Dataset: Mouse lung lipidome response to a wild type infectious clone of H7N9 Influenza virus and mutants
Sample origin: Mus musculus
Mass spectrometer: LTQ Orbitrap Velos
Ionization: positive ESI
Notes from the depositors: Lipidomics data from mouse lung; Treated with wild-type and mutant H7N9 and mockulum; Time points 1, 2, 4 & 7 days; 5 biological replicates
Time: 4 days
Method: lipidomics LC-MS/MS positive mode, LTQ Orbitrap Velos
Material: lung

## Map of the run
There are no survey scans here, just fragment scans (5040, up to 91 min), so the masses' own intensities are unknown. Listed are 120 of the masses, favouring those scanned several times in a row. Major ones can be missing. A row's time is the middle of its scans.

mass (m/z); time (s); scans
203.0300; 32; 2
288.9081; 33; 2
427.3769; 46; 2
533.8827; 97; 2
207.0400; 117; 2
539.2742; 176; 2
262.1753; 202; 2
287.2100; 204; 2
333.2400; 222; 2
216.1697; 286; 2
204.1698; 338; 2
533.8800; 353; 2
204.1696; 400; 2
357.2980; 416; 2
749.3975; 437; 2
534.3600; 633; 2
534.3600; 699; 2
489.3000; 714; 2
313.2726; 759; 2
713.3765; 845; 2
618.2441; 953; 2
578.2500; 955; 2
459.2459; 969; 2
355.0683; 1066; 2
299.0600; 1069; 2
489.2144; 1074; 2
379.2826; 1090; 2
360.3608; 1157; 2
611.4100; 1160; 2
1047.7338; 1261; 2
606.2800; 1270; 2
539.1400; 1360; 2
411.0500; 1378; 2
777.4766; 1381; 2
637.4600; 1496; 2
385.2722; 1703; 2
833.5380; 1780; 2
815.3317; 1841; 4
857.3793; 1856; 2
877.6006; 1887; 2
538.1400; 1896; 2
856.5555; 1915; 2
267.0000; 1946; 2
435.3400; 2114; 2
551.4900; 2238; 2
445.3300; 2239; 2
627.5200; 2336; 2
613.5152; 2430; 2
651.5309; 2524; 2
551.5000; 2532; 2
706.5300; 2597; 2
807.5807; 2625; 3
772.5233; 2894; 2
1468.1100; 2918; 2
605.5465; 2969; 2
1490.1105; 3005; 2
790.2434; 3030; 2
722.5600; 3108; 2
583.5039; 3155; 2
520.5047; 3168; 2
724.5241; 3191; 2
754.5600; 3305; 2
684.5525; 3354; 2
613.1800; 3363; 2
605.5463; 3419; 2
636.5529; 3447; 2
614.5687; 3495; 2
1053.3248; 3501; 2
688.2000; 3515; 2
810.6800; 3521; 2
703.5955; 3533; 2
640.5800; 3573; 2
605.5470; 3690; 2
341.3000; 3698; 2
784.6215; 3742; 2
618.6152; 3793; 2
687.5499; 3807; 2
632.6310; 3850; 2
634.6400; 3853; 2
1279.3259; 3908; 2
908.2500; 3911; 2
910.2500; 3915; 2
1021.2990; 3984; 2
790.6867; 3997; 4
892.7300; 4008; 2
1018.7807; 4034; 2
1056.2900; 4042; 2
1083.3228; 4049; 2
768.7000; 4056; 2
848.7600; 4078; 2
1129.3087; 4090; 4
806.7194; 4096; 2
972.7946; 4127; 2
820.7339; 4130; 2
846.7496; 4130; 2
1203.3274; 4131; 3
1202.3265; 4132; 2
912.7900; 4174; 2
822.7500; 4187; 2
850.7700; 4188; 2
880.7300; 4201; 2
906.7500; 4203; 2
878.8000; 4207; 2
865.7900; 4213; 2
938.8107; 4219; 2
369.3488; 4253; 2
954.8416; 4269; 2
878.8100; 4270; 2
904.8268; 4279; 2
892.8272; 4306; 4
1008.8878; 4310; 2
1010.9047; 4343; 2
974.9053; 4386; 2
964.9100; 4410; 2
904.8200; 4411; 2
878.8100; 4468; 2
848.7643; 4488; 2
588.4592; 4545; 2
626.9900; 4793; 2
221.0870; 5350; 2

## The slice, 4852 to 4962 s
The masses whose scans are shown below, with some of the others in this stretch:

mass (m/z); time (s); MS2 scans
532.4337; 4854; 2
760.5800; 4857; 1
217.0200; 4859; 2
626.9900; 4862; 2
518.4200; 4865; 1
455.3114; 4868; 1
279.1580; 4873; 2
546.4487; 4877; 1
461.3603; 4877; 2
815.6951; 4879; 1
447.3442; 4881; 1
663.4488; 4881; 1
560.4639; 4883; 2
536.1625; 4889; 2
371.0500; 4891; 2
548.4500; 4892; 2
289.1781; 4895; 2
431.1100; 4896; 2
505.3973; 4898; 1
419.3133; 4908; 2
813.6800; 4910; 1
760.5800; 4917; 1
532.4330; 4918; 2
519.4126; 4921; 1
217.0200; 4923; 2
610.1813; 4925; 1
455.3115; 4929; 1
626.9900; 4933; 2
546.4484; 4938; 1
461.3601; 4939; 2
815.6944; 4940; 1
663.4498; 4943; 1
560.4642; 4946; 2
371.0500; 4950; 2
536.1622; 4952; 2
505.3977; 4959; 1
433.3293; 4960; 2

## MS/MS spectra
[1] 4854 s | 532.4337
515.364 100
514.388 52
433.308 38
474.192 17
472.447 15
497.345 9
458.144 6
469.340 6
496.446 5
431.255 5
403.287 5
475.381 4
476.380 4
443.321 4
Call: Ion formula probably C33H58NO4+. A better scan would help confirm this. Some main peaks are unassigned, so the spectrum may be mixed.

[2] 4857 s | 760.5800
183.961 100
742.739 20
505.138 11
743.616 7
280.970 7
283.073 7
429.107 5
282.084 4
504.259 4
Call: Ion formula probably C42H83NO8P+. A better scan would help confirm this. Some main peaks are unassigned, so the spectrum may be mixed.

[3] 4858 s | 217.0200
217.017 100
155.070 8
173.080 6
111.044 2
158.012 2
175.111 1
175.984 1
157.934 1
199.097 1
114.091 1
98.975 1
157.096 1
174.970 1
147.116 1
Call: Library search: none. Formula: undetermined.

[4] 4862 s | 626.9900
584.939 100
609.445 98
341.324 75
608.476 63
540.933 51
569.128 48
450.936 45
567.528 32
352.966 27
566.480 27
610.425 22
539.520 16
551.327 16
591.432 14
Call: Likely inorganic or metal-containing ion. A better scan would help confirm this. Confidence 0.77.

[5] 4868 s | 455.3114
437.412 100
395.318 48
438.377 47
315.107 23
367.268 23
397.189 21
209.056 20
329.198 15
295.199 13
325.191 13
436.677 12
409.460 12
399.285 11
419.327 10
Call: Ion formula probably C27H44NaO4+. A better scan would help confirm this.

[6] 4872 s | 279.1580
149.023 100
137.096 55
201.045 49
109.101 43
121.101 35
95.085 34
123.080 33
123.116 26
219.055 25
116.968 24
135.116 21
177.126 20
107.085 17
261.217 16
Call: C16H23O4+; most likely C16H22O4 as [M+H]+. No structure assigned. Confidence 1.00. Likely class: Benzene and substituted derivatives.
Assigned peaks:
m/z 177.126 C12H17O+
m/z 149.023 C8H5O3+
m/z 137.096 C9H13O+
m/z 135.116 C10H15+
m/z 123.116 C9H15+
m/z 123.080 C8H11O+
m/z 121.101 C9H13+
m/z 109.101 C8H13+
m/z 107.085 C8H11+
m/z 95.085 C7H11+
Ranked candidates for C16H22O4 [M+H]+:
0.20 Dibutyl phthalate, CCCCOC(=O)c1ccccc1C(=O)OCCCC
0.05 Diisobutyl phthalate, CC(C)COC(=O)c1ccccc1C(=O)OCC(C)C
0.75 none of these

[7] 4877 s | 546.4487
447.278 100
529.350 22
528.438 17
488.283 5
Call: Ion formula probably C34H60NO4+. A better scan would help confirm this. Some main peaks are unassigned, so the spectrum may be mixed.

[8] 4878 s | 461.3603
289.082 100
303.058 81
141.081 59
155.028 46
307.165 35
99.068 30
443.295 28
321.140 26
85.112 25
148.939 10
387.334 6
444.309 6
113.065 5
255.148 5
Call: Composition C29H49O4+; not identified further. A better scan would help confirm this. Some main peaks are unassigned, so the spectrum may be mixed.

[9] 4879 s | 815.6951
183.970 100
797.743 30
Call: Ion formula probably C47H96N2O6P+. Some main peaks are unassigned, so the spectrum may be mixed.

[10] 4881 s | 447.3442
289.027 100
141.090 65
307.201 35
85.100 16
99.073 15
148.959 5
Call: Ion formula probably C28H47O4+. Some main peaks are unassigned, so the spectrum may be mixed.

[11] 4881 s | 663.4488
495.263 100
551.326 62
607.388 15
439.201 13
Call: [M+H]+ of C42H63O4P, probably Tris(2,4-di-tert-butylphenyl)phosphate, CC(C)(C)c1ccc(OP(=O)(Oc2ccc(C(C)(C)C)cc2C(C)(C)C)Oc2ccc(C(C)(C)C)cc2C(C)(C)C)c(C(C)(C)C)c1. Confidence 0.80. Likely class: Organic phosphoric acids and derivatives.
Assigned peaks:
m/z 607.388 C38H56O4P+
m/z 551.326 C34H48O4P+
m/z 495.263 C30H40O4P+
m/z 439.201 C26H32O4P+
Ranked candidates for C42H63O4P [M+H]+:
0.80 Tris(2,4-di-tert-butylphenyl)phosphate, CC(C)(C)c1ccc(OP(=O)(Oc2ccc(C(C)(C)C)cc2C(C)(C)C)Oc2ccc(C(C)(C)C)cc2C(C)(C)C)c(C(C)(C)C)c1
0.04 tris(3,5-ditert-butylphenyl) phosphate, CC(C)(C)c1cc(OP(=O)(Oc2cc(C(C)(C)C)cc(C(C)(C)C)c2)Oc2cc(C(C)(C)C)cc(C(C)(C)C)c2)cc(C(C)(C)C)c1
0.16 none of these

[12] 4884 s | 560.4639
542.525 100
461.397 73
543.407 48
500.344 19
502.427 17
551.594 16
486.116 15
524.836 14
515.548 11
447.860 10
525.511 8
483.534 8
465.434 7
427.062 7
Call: Composition C35H62NO4+; not identified further. A better scan would help confirm this.

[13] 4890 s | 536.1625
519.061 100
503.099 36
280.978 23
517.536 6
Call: Likely siloxane background ion. A better scan would help confirm this. Confidence 0.93.

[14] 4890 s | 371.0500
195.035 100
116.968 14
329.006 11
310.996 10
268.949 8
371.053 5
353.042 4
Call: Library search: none. Tentative formulas, best first: C15H16FN2O4S2+ 0.36.

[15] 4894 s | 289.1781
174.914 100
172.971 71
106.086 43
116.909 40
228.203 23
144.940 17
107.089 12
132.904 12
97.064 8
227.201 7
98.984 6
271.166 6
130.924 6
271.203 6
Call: Ion formula probably C18H25O3+. This spectrum alone may not be enough to confirm it. Some main peaks are unassigned, so the spectrum may be mixed.

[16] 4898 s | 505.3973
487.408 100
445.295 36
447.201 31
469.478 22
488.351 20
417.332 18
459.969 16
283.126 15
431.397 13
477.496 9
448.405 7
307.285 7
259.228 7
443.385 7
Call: Ion formula probably C30H53N2O4+. A better scan would help confirm this. Some main peaks are unassigned, so the spectrum may be mixed.

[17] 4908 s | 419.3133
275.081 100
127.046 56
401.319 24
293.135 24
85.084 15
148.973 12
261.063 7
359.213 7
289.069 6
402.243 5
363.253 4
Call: Ion formula probably C26H43O4+. Some main peaks are unassigned, so the spectrum may be mixed.

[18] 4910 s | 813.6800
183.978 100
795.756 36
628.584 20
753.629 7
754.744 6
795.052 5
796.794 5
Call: Ion formula probably C47H94N2O6P+. Confidence 0.52.

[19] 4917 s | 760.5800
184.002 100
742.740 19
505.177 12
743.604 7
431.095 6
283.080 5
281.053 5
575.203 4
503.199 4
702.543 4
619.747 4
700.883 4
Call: Ion formula probably C42H83NO8P+.

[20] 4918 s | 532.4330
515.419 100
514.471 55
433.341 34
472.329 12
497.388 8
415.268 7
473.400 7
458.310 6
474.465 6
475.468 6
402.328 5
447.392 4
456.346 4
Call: Ion formula probably C33H58NO4+. A better scan would help confirm this. Some main peaks are unassigned, so the spectrum may be mixed.

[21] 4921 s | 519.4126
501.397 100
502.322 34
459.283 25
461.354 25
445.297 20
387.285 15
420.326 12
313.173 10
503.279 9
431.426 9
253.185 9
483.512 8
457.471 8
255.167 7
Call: Ion formula probably C31H55N2O4+.

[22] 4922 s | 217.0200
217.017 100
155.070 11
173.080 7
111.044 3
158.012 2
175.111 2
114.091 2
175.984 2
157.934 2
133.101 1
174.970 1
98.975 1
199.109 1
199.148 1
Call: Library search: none. Formula: undetermined.

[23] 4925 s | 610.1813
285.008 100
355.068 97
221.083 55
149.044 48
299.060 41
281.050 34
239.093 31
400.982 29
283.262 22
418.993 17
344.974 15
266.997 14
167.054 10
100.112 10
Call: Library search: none. Formula: undetermined. Fragments with one fitting formula: 149.044 C5H9O5+, 100.112 C6H14N+.

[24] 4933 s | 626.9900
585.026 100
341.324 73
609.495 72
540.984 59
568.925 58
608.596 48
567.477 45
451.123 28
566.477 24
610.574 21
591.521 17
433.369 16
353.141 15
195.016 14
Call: Likely inorganic or metal-containing ion. A better scan would help confirm this. Confidence 0.77.

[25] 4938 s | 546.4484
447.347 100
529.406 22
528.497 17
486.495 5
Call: Ion formula probably C34H60NO4+. A better scan would help confirm this. Confidence 0.78.
Assigned peaks:
m/z 447.347 C28H47O4+

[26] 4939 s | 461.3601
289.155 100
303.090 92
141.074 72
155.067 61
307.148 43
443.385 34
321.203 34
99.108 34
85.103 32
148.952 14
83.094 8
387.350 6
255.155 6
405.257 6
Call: Composition C29H49O4+; not identified further. A better scan would help confirm this. Some main peaks are unassigned, so the spectrum may be mixed.

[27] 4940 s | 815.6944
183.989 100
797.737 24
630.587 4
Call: Composition C47H96N2O6P+; not identified further. A better scan would help confirm this.

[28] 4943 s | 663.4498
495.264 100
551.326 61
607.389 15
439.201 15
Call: [M+H]+ of C42H63O4P, probably Tris(2,4-di-tert-butylphenyl)phosphate, CC(C)(C)c1ccc(OP(=O)(Oc2ccc(C(C)(C)C)cc2C(C)(C)C)Oc2ccc(C(C)(C)C)cc2C(C)(C)C)c(C(C)(C)C)c1. Confidence 0.80. Likely class: Organic phosphoric acids and derivatives.
Assigned peaks:
m/z 607.389 C38H56O4P+
m/z 551.326 C34H48O4P+
m/z 495.264 C30H40O4P+
m/z 439.201 C26H32O4P+
Ranked candidates for C42H63O4P [M+H]+:
0.80 Tris(2,4-di-tert-butylphenyl)phosphate, CC(C)(C)c1ccc(OP(=O)(Oc2ccc(C(C)(C)C)cc2C(C)(C)C)Oc2ccc(C(C)(C)C)cc2C(C)(C)C)c(C(C)(C)C)c1
0.04 tris(3,5-ditert-butylphenyl) phosphate, CC(C)(C)c1cc(OP(=O)(Oc2cc(C(C)(C)C)cc(C(C)(C)C)c2)Oc2cc(C(C)(C)C)cc(C(C)(C)C)c2)cc(C(C)(C)C)c1
0.16 none of these

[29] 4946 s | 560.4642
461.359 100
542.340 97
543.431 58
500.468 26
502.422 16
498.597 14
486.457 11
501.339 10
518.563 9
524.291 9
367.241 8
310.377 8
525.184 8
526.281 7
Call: Ion formula probably C35H62NO4+. A better scan would help confirm this.

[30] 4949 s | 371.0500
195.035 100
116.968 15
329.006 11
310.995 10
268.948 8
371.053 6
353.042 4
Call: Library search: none. Tentative formulas, best first: C15H16FN2O4S2+ 0.36.

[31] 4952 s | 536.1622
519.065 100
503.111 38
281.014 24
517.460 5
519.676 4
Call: Likely siloxane background ion. A better scan would help confirm this. Confidence 0.93.

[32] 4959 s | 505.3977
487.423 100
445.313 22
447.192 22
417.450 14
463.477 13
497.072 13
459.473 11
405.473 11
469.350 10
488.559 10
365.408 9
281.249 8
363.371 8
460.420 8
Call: Ion formula probably C30H53N2O4+. A better scan would help confirm this. Some main peaks are unassigned, so the spectrum may be mixed.

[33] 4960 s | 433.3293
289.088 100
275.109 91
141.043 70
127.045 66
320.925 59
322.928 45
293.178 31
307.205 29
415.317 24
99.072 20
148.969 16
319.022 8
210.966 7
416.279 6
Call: Ion formula probably C27H45O4+. A better scan would help confirm this. Some main peaks are unassigned, so the spectrum may be mixed.

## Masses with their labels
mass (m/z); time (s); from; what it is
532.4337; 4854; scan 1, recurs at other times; tentatively C33H58NO4+ (the spectrum may be mixed) (perhaps background, or a peak's tail)
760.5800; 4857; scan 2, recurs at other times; tentatively C42H83NO8P+ (the spectrum may be mixed) (perhaps background, or a peak's tail)
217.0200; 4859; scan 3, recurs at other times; unlabelled (perhaps background, or a peak's tail)
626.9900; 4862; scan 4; probably an inorganic or metal-containing ion
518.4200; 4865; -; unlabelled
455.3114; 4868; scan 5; tentatively C27H44NaO4+
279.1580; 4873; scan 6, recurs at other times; probably C16H22O4 [M+H]+ (perhaps background, or a peak's tail)
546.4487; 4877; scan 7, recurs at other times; tentatively C34H60NO4+ (the spectrum may be mixed) (perhaps background, or a peak's tail)
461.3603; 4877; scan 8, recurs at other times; probably C29H49O4+ (the spectrum may be mixed) (perhaps background, or a peak's tail)
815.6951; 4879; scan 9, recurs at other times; tentatively C47H96N2O6P+ (the spectrum may be mixed) (perhaps background, or a peak's tail)
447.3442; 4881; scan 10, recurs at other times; tentatively C28H47O4+ (the spectrum may be mixed) (perhaps background, or a peak's tail)
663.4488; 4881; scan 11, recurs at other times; likely Tris(2,4-di-tert-butylphenyl)phosphate, C42H63O4P [M+H]+, usually a lab contaminant (perhaps background, or a peak's tail)
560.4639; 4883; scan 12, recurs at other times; probably C35H62NO4+ (perhaps background, or a peak's tail)
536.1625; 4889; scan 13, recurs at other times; probably a siloxane background ion (perhaps background, or a peak's tail)
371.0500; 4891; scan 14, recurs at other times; unlabelled (perhaps background, or a peak's tail)
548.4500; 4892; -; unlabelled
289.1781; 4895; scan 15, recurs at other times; tentatively C18H25O3+ (the spectrum may be mixed) (perhaps background, or a peak's tail)
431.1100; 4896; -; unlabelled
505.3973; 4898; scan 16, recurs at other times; tentatively C30H53N2O4+ (the spectrum may be mixed) (perhaps background, or a peak's tail)
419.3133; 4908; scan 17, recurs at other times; tentatively C26H43O4+ (the spectrum may be mixed) (perhaps background, or a peak's tail)
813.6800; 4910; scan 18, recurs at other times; tentatively C47H94N2O6P+ (perhaps background, or a peak's tail)
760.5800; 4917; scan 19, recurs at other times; tentatively C42H83NO8P+ (perhaps background, or a peak's tail)
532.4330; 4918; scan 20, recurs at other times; tentatively C33H58NO4+ (the spectrum may be mixed) (perhaps background, or a peak's tail)
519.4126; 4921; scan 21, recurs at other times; tentatively C31H55N2O4+ (perhaps background, or a peak's tail)
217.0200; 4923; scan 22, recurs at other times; unlabelled (perhaps background, or a peak's tail)
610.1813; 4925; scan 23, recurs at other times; unlabelled (perhaps background, or a peak's tail)
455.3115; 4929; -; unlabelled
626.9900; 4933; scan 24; probably an inorganic or metal-containing ion
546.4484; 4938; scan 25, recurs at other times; tentatively C34H60NO4+ (perhaps background, or a peak's tail)
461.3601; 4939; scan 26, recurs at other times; probably C29H49O4+ (the spectrum may be mixed) (perhaps background, or a peak's tail)
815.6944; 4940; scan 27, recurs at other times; probably C47H96N2O6P+ (perhaps background, or a peak's tail)
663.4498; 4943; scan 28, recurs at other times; likely Tris(2,4-di-tert-butylphenyl)phosphate, C42H63O4P [M+H]+, usually a lab contaminant (perhaps background, or a peak's tail)
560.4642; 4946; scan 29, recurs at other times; tentatively C35H62NO4+ (perhaps background, or a peak's tail)
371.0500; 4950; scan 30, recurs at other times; unlabelled (perhaps background, or a peak's tail)
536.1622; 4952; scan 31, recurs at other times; probably a siloxane background ion (perhaps background, or a peak's tail)
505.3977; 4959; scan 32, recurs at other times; tentatively C30H53N2O4+ (the spectrum may be mixed) (perhaps background, or a peak's tail)
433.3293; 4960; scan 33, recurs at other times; tentatively C27H45O4+ (the spectrum may be mixed) (perhaps background, or a peak's tail)